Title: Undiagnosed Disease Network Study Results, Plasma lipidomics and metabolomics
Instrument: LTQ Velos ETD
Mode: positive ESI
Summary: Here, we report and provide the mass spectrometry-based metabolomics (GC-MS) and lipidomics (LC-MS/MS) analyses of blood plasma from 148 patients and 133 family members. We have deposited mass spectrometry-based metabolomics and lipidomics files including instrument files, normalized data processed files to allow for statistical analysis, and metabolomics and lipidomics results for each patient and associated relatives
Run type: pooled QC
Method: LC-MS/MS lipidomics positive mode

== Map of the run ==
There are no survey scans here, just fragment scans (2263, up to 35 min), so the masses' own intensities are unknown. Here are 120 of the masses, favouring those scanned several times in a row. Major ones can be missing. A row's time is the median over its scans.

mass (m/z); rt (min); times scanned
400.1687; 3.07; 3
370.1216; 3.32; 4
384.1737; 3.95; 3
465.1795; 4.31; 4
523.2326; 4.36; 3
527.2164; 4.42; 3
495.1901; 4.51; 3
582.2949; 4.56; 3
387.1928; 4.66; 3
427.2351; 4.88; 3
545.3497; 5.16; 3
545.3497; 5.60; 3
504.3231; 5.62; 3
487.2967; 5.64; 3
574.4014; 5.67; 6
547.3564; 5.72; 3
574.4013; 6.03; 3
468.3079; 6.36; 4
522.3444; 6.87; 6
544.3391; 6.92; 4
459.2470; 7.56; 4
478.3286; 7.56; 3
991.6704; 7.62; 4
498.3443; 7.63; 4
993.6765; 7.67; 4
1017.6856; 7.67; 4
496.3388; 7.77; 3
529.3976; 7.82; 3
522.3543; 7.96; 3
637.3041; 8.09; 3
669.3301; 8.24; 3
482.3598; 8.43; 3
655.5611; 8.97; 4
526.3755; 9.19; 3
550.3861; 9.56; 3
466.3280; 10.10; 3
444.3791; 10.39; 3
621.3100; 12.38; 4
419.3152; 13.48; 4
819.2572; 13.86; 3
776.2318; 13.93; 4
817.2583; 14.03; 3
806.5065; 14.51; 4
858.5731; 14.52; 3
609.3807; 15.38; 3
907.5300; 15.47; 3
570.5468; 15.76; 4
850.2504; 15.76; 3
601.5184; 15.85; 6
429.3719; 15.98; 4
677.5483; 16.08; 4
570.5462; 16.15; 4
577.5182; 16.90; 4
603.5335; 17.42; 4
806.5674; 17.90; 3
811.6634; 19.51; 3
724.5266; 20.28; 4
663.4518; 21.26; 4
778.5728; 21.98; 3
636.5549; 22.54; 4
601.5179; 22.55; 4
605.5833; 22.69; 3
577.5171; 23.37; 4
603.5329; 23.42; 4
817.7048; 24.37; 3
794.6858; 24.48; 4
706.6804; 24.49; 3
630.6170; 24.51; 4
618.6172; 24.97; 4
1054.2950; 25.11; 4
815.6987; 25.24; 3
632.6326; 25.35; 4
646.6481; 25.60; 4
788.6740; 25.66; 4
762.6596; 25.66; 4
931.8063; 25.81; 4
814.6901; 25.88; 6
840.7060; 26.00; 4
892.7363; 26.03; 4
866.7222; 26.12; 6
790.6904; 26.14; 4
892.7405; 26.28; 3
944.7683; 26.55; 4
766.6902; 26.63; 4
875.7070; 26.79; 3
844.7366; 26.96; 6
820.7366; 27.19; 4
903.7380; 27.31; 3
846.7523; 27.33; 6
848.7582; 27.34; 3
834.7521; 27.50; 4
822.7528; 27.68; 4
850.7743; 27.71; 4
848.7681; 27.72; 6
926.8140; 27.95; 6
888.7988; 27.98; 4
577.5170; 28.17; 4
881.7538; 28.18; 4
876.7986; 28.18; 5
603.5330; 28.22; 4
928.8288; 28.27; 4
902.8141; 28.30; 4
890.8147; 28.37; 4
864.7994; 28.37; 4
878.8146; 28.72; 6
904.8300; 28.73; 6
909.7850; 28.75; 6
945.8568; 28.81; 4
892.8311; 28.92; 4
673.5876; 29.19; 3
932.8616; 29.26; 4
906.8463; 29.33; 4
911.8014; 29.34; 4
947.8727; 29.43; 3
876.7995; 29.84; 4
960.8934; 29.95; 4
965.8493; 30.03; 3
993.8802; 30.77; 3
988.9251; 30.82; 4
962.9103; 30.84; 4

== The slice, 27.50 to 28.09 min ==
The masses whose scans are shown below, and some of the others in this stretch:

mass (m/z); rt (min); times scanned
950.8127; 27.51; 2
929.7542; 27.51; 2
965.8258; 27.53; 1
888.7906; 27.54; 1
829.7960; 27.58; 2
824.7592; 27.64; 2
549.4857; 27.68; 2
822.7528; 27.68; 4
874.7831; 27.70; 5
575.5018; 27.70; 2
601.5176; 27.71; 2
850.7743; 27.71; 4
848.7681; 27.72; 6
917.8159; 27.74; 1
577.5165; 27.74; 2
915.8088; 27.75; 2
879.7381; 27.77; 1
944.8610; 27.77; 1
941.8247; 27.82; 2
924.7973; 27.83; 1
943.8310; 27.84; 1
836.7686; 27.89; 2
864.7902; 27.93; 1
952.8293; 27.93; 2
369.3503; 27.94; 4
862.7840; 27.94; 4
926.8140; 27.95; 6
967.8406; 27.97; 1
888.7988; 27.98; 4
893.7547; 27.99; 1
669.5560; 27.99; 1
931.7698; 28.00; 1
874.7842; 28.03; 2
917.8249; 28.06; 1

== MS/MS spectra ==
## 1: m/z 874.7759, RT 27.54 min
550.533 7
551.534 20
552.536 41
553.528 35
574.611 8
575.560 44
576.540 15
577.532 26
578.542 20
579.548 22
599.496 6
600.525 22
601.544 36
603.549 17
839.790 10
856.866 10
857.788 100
Ion formula probably C55H102NO6+. The selected precursor is its M+2 isotope peak.

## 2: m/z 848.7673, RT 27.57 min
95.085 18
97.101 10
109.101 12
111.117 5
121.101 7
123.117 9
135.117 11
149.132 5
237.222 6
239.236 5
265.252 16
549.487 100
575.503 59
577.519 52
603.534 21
Lipid: TG 50:2 (C53H98O6, [M+NH4]+). Sum composition; the individual chains are not resolved.
Annotated peaks: 95.085 C7H11+; 97.101 C7H13+; 109.101 C8H13+; 111.117 C8H15+; 121.101 C9H13+; 123.117 C9H15+; 135.117 C10H15+; 149.132 C11H17+; 237.222 C16H29O+; 239.236 C16H31O+; 265.252 C18H33O+; 549.487 C35H65O4+; 575.503 C37H67O4+; 577.519 C37H69O4+; 603.534 C39H71O4+

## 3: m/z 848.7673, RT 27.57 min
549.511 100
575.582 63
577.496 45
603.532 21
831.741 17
Ion formula probably C53H102NO6+. Class: Glycerolipids.
Annotated peaks: 603.532 C39H71O4+; 831.741 C53H99O6+ (loss of NH3)

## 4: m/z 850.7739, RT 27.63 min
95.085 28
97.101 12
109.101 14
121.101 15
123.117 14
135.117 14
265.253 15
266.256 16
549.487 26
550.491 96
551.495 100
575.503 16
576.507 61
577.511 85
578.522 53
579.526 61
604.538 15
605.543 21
The ion is C53H102NO6+. The selected precursor is its M+2 isotope peak.

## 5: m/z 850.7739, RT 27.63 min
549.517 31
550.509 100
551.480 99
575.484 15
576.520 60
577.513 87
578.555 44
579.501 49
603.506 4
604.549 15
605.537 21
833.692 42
Ion formula probably C53H102NO6+. The selected precursor is its M+2 isotope peak.

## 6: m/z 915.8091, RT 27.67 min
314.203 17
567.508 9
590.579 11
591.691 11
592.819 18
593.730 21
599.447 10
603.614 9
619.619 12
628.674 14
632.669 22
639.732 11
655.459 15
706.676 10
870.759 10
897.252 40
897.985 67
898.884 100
Ion formula probably C57H107N2O6+. This ion alone may not settle the call. Much of the strong signal is not assigned to this ion.

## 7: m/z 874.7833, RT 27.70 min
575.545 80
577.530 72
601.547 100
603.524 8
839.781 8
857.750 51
The ion is C55H104NO6+.

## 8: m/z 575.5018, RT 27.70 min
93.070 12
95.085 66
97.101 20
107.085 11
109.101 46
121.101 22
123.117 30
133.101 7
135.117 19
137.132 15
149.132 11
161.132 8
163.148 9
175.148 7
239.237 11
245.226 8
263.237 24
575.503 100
The ion is C37H67O4+.
Annotated peaks: 93.070 C7H9+; 95.085 C7H11+; 97.101 C7H13+; 107.085 C8H11+; 109.101 C8H13+; 121.101 C9H13+; 123.117 C9H15+; 133.101 C10H13+; 135.117 C10H15+; 137.132 C10H17+; 149.132 C11H17+; 161.132 C12H17+; 163.148 C12H19+; 175.148 C13H19+; 239.237 C16H31O+; 245.226 C18H29+; 263.237 C18H31O+; 575.503 C37H67O4+ precursor

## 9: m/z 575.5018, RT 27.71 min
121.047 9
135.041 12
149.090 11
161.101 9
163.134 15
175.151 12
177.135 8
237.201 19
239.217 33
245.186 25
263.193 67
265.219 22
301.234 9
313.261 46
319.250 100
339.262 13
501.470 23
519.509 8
Ion formula probably C37H67O4+. Much of the strong signal is not assigned to this ion.

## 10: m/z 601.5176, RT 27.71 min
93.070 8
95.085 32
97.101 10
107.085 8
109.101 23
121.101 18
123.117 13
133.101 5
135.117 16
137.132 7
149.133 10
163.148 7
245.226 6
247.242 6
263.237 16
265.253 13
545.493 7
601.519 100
Ion formula probably C39H69O4+.
Annotated peaks: 93.070 C7H9+; 95.085 C7H11+; 97.101 C7H13+; 107.085 C8H11+; 109.101 C8H13+; 121.101 C9H13+; 123.117 C9H15+; 133.101 C10H13+; 135.117 C10H15+; 137.132 C10H17+; 149.133 C11H17+; 163.148 C12H19+; 245.226 C18H29+; 247.242 C18H31+; 263.237 C18H31O+; 265.253 C18H33O+; 545.493 C36H65O3+ (loss of C3H4O); 601.519 C39H69O4+ precursor

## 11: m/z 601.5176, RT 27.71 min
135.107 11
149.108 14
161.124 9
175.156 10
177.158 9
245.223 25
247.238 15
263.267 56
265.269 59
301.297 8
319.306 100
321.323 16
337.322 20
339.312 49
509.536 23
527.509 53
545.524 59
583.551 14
Ion formula probably C39H69O4+. Much of the strong signal is not assigned to this ion.

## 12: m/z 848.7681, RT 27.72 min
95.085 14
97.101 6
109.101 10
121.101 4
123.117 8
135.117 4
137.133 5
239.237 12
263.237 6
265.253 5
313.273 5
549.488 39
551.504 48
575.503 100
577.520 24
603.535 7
Lipid: TG 50:2 (C53H98O6, [M+NH4]+).
Annotated peaks: 95.085 C7H11+; 97.101 C7H13+; 109.101 C8H13+; 121.101 C9H13+; 123.117 C9H15+; 135.117 C10H15+; 137.133 C10H17+; 239.237 C16H31O+; 263.237 C18H31O+; 265.253 C18H33O+; 313.273 C19H37O3+; 549.488 C35H65O4+; 551.504 C35H67O4+; 575.503 C37H67O4+; 577.520 C37H69O4+; 603.535 C39H71O4+

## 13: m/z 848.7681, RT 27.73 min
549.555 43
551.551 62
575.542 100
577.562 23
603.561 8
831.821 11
The ion is C53H102NO6+. A better scan would help confirm this.

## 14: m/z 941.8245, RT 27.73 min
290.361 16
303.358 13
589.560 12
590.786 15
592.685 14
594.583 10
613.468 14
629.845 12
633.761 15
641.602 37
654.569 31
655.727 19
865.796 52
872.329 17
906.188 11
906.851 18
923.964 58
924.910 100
Ion formula probably C59H109N2O6+. This ion alone may not settle the call.

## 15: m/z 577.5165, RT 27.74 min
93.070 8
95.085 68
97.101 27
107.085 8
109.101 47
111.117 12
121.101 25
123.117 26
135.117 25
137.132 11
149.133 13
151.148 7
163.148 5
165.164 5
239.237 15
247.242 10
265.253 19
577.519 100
The ion is C37H69O4+. Class: Glycerolipids.
Annotated peaks: 93.070 C7H9+; 95.085 C7H11+; 97.101 C7H13+; 107.085 C8H11+; 109.101 C8H13+; 111.117 C8H15+; 121.101 C9H13+; 123.117 C9H15+; 135.117 C10H15+; 137.132 C10H17+; 149.133 C11H17+; 151.148 C11H19+; 163.148 C12H19+; 165.164 C12H21+; 239.237 C16H31O+; 247.242 C18H31+; 265.253 C18H33O+; 577.519 C37H69O4+ precursor

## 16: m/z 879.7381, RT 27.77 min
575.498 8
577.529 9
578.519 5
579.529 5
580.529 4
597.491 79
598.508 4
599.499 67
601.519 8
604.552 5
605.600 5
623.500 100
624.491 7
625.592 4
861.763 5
Ion formula probably C55H100NaO6+.
Annotated peaks: 577.529 C39H70NaO+; 579.529 C35H72NaO4+; 599.499 C37H68NaO4+; 601.519 C39H69O4+; 623.500 C39H68NaO4+

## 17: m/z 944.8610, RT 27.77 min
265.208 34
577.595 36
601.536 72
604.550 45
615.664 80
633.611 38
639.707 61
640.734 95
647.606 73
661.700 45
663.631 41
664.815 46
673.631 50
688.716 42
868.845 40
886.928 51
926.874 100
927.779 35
Ion formula probably C60H114NO6+.

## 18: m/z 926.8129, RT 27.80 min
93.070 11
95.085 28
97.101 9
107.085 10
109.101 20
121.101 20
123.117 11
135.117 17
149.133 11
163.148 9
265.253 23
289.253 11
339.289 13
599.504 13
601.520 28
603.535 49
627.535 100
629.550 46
[M+NH4]+ of TG 56:5, C59H104O6 (rule-based lipid annotation).
Annotated peaks: 93.070 C7H9+; 95.085 C7H11+; 97.101 C7H13+; 107.085 C8H11+; 109.101 C8H13+; 121.101 C9H13+; 123.117 C9H15+; 135.117 C10H15+; 149.133 C11H17+; 163.148 C12H19+; 265.253 C18H33O+; 289.253 C20H33O+; 339.289 C21H39O3+; 599.504 C39H67O4+; 601.520 C39H69O4+; 603.535 C39H71O4+; 627.535 C41H71O4+; 629.550 C41H73O4+

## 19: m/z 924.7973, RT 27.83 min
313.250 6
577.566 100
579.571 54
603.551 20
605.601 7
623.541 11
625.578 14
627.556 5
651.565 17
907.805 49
Ion formula probably C59H106NO6+.

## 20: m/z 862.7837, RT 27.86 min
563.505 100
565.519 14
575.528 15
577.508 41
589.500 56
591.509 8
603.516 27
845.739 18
The ion is C54H104NO6+. Class: Glycerolipids.
Annotated peaks: 563.505 C36H67O4+; 565.519 C36H69O4+; 575.528 C37H69NO3+•; 577.508 C36H67NO4+•

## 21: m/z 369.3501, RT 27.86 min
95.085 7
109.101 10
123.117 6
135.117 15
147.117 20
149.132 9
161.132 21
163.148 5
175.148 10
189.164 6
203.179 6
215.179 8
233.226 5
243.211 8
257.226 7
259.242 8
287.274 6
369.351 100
The ion is C27H45+. Class: Steroids and steroid derivatives.
Annotated peaks: 95.085 C7H11+; 109.101 C8H13+; 123.117 C9H15+; 135.117 C10H15+; 147.117 C11H15+; 149.132 C11H17+; 161.132 C12H17+; 163.148 C12H19+; 175.148 C13H19+ (loss of C14H26); 189.164 C14H21+ (loss of C13H24); 203.179 C15H23+ (loss of C12H22); 215.179 C16H23+ (loss of C11H22); 233.226 C17H29+ (loss of C10H16); 243.211 C18H27+ (loss of C9H18); 257.226 C19H29+ (loss of C8H16); 259.242 C19H31+ (loss of C8H14); 287.274 C21H35+ (loss of C6H10); 369.351 C27H45+ precursor

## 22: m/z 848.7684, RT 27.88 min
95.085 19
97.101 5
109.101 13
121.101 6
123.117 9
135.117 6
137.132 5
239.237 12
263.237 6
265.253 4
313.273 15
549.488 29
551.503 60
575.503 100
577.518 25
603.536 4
[M+NH4]+ of TG 50:2, C53H98O6 (rule-based lipid annotation). Only the total of carbons and double bonds is known.
Annotated peaks: 95.085 C7H11+; 97.101 C7H13+; 109.101 C8H13+; 121.101 C9H13+; 123.117 C9H15+; 135.117 C10H15+; 137.132 C10H17+; 239.237 C16H31O+; 263.237 C18H31O+; 265.253 C18H33O+; 313.273 C19H37O3+; 549.488 C35H65O4+; 551.503 C35H67O4+; 575.503 C37H67O4+; 577.518 C37H69O4+; 603.536 C39H71O4+

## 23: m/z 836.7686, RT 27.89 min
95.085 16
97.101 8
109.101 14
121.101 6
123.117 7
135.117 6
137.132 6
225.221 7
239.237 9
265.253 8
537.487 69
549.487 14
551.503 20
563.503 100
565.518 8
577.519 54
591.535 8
triacylglycerol; TG 49:1; C52H98O6; [M+NH4]+.
Annotated peaks: 95.085 C7H11+; 97.101 C7H13+; 109.101 C8H13+; 121.101 C9H13+; 123.117 C9H15+; 135.117 C10H15+; 137.132 C10H17+; 225.221 C15H29O+; 239.237 C16H31O+; 265.253 C18H33O+; 537.487 C34H65O4+; 549.487 C35H65O4+; 551.503 C35H67O4+; 563.503 C36H67O4+; 565.518 C36H69O4+; 577.519 C37H69O4+; 591.535 C38H71O4+

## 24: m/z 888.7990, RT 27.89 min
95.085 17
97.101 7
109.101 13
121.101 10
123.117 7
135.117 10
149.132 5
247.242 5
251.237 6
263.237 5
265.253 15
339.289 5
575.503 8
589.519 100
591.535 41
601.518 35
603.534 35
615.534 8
Lipid: TG 53:3 (C56H102O6, [M+NH4]+). Only the total of carbons and double bonds is known.
Annotated peaks: 95.085 C7H11+; 97.101 C7H13+; 109.101 C8H13+; 121.101 C9H13+; 123.117 C9H15+; 135.117 C10H15+; 149.132 C11H17+; 247.242 C18H31+; 251.237 C17H31O+; 263.237 C18H31O+; 265.253 C18H33O+; 339.289 C21H39O3+; 575.503 C37H67O4+; 589.519 C38H69O4+; 591.535 C38H71O4+; 601.518 C39H69O4+; 603.534 C39H71O4+; 615.534 C40H71O4+

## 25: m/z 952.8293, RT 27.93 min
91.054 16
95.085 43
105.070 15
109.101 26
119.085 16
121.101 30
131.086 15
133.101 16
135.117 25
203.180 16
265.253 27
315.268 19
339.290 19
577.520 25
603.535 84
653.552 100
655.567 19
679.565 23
Level 3: TG 58:6 | C61H106O6 | [M+NH4]+.
Annotated peaks: 91.054 C7H7+; 95.085 C7H11+; 105.070 C8H9+; 109.101 C8H13+; 119.085 C9H11+; 121.101 C9H13+; 131.086 C10H11+; 133.101 C10H13+; 135.117 C10H15+; 203.180 C15H23+; 265.253 C18H33O+; 315.268 C22H35O+; 339.290 C21H39O3+; 577.520 C37H69O4+; 603.535 C39H71O4+; 653.552 C43H73O4+; 655.567 C43H75O4+; 679.565 C45H75O4+

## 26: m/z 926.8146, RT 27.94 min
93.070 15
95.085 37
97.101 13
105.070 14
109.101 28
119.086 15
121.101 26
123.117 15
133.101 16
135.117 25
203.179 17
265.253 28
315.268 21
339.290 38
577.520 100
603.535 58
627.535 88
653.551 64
Level 3: TG 56:5 | C59H104O6 | [M+NH4]+.
Annotated peaks: 93.070 C7H9+; 95.085 C7H11+; 97.101 C7H13+; 105.070 C8H9+; 109.101 C8H13+; 119.086 C9H11+; 121.101 C9H13+; 123.117 C9H15+; 133.101 C10H13+; 135.117 C10H15+; 203.179 C15H23+; 265.253 C18H33O+; 315.268 C22H35O+; 339.290 C21H39O3+; 577.520 C37H69O4+; 603.535 C39H71O4+; 627.535 C41H71O4+; 653.551 C43H73O4+

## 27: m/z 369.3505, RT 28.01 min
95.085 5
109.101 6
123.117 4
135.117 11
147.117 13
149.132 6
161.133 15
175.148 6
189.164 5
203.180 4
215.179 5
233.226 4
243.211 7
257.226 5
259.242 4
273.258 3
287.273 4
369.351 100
The ion is C27H45+. Class: Steroids and steroid derivatives.
Annotated peaks: 95.085 C7H11+; 109.101 C8H13+; 123.117 C9H15+; 135.117 C10H15+; 147.117 C11H15+; 149.132 C11H17+; 161.133 C12H17+; 175.148 C13H19+ (loss of C14H26); 189.164 C14H21+ (loss of C13H24); 203.180 C15H23+ (loss of C12H22); 215.179 C16H23+ (loss of C11H22); 233.226 C17H29+ (loss of C10H16); 243.211 C18H27+ (loss of C9H18); 257.226 C19H29+ (loss of C8H16); 259.242 C19H31+ (loss of C8H14); 273.258 C20H33+ (loss of C7H12); 287.273 C21H35+ (loss of C6H10); 369.351 C27H45+ precursor

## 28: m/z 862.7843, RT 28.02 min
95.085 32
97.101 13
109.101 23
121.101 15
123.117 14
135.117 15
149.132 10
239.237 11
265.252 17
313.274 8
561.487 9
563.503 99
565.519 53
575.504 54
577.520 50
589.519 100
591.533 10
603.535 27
Level 3: TG 51:2 | C54H100O6 | [M+NH4]+.
Annotated peaks: 95.085 C7H11+; 97.101 C7H13+; 109.101 C8H13+; 121.101 C9H13+; 123.117 C9H15+; 135.117 C10H15+; 149.132 C11H17+; 239.237 C16H31O+; 265.252 C18H33O+; 313.274 C19H37O3+; 561.487 C36H65O4+; 563.503 C36H67O4+; 565.519 C36H69O4+; 575.504 C37H67O4+; 577.520 C37H69O4+; 589.519 C38H69O4+; 591.533 C38H71O4+; 603.535 C39H71O4+

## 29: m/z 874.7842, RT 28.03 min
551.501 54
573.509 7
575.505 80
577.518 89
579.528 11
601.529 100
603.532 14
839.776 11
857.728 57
The ion is C55H104NO6+.
Annotated peaks: 551.501 C35H67O4+; 573.509 C34H69O6+; 575.505 C37H67O4+; 577.518 C37H69O4+; 839.776 C55H101NO4+•

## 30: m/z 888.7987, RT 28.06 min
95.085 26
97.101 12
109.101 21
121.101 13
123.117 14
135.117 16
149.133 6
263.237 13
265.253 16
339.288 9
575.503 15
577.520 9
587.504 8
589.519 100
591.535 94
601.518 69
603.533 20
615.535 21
Level 3: TG 53:3 | C56H102O6 | [M+NH4]+. Sum composition; the individual chains are not resolved.
Annotated peaks: 95.085 C7H11+; 97.101 C7H13+; 109.101 C8H13+; 121.101 C9H13+; 123.117 C9H15+; 135.117 C10H15+; 149.133 C11H17+; 263.237 C18H31O+; 265.253 C18H33O+; 339.288 C21H39O3+; 575.503 C37H67O4+; 577.520 C37H69O4+; 587.504 C38H67O4+; 589.519 C38H69O4+; 591.535 C38H71O4+; 601.518 C39H69O4+; 603.533 C39H71O4+; 615.535 C40H71O4+

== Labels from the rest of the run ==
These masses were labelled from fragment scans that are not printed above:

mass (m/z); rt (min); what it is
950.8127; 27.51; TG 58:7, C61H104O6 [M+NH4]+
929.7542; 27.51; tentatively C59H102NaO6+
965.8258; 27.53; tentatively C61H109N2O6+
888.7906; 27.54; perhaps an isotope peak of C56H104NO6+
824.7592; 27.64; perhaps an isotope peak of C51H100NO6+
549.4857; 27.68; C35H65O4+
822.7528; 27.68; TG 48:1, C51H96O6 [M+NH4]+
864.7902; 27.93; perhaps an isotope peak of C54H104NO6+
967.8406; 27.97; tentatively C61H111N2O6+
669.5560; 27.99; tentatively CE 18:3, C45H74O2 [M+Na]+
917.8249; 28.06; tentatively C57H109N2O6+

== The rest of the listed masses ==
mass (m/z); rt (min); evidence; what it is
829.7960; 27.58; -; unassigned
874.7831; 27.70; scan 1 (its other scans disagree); perhaps an isotope peak of C55H102NO6+
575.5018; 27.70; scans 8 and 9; C37H67O4+
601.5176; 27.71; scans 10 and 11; tentatively C39H69O4+
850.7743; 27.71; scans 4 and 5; perhaps an isotope peak of C53H102NO6+
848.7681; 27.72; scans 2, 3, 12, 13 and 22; TG 50:2, C53H98O6 [M+NH4]+
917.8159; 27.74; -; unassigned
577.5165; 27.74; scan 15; C37H69O4+
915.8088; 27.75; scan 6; tentatively C57H107N2O6+ (the spectrum may be mixed)
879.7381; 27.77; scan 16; tentatively C55H100NaO6+
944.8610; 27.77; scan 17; tentatively C60H114NO6+
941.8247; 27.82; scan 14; tentatively C59H109N2O6+
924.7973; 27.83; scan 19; tentatively C59H106NO6+
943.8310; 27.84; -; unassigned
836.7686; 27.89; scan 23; TG 49:1, C52H98O6 [M+NH4]+
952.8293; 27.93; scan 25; TG 58:6, C61H106O6 [M+NH4]+
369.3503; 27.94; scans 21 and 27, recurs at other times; C27H45+ (perhaps background, or a peak's tail)
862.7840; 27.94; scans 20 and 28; TG 51:2, C54H100O6 [M+NH4]+
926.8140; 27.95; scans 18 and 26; TG 56:5, C59H104O6 [M+NH4]+
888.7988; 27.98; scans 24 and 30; TG 53:3, C56H102O6 [M+NH4]+
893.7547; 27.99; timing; probably [M+Na]+ of the molecule that gives 888.7988 (TG 53:3)
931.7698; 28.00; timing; probably [M+Na]+ of the molecule that gives 926.8140 (TG 56:5)
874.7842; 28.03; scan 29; C55H104NO6+

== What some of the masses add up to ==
- At 27.95 min, 2 masses probably come from one molecule, TG 56:5 (C59H104O6): 926.8140 [M+NH4]+ and 931.7698 [M+Na]+.
- At 27.98 min, 2 masses probably come from one molecule, TG 53:3 (C56H102O6): 888.7988 [M+NH4]+ and 893.7547 [M+Na]+.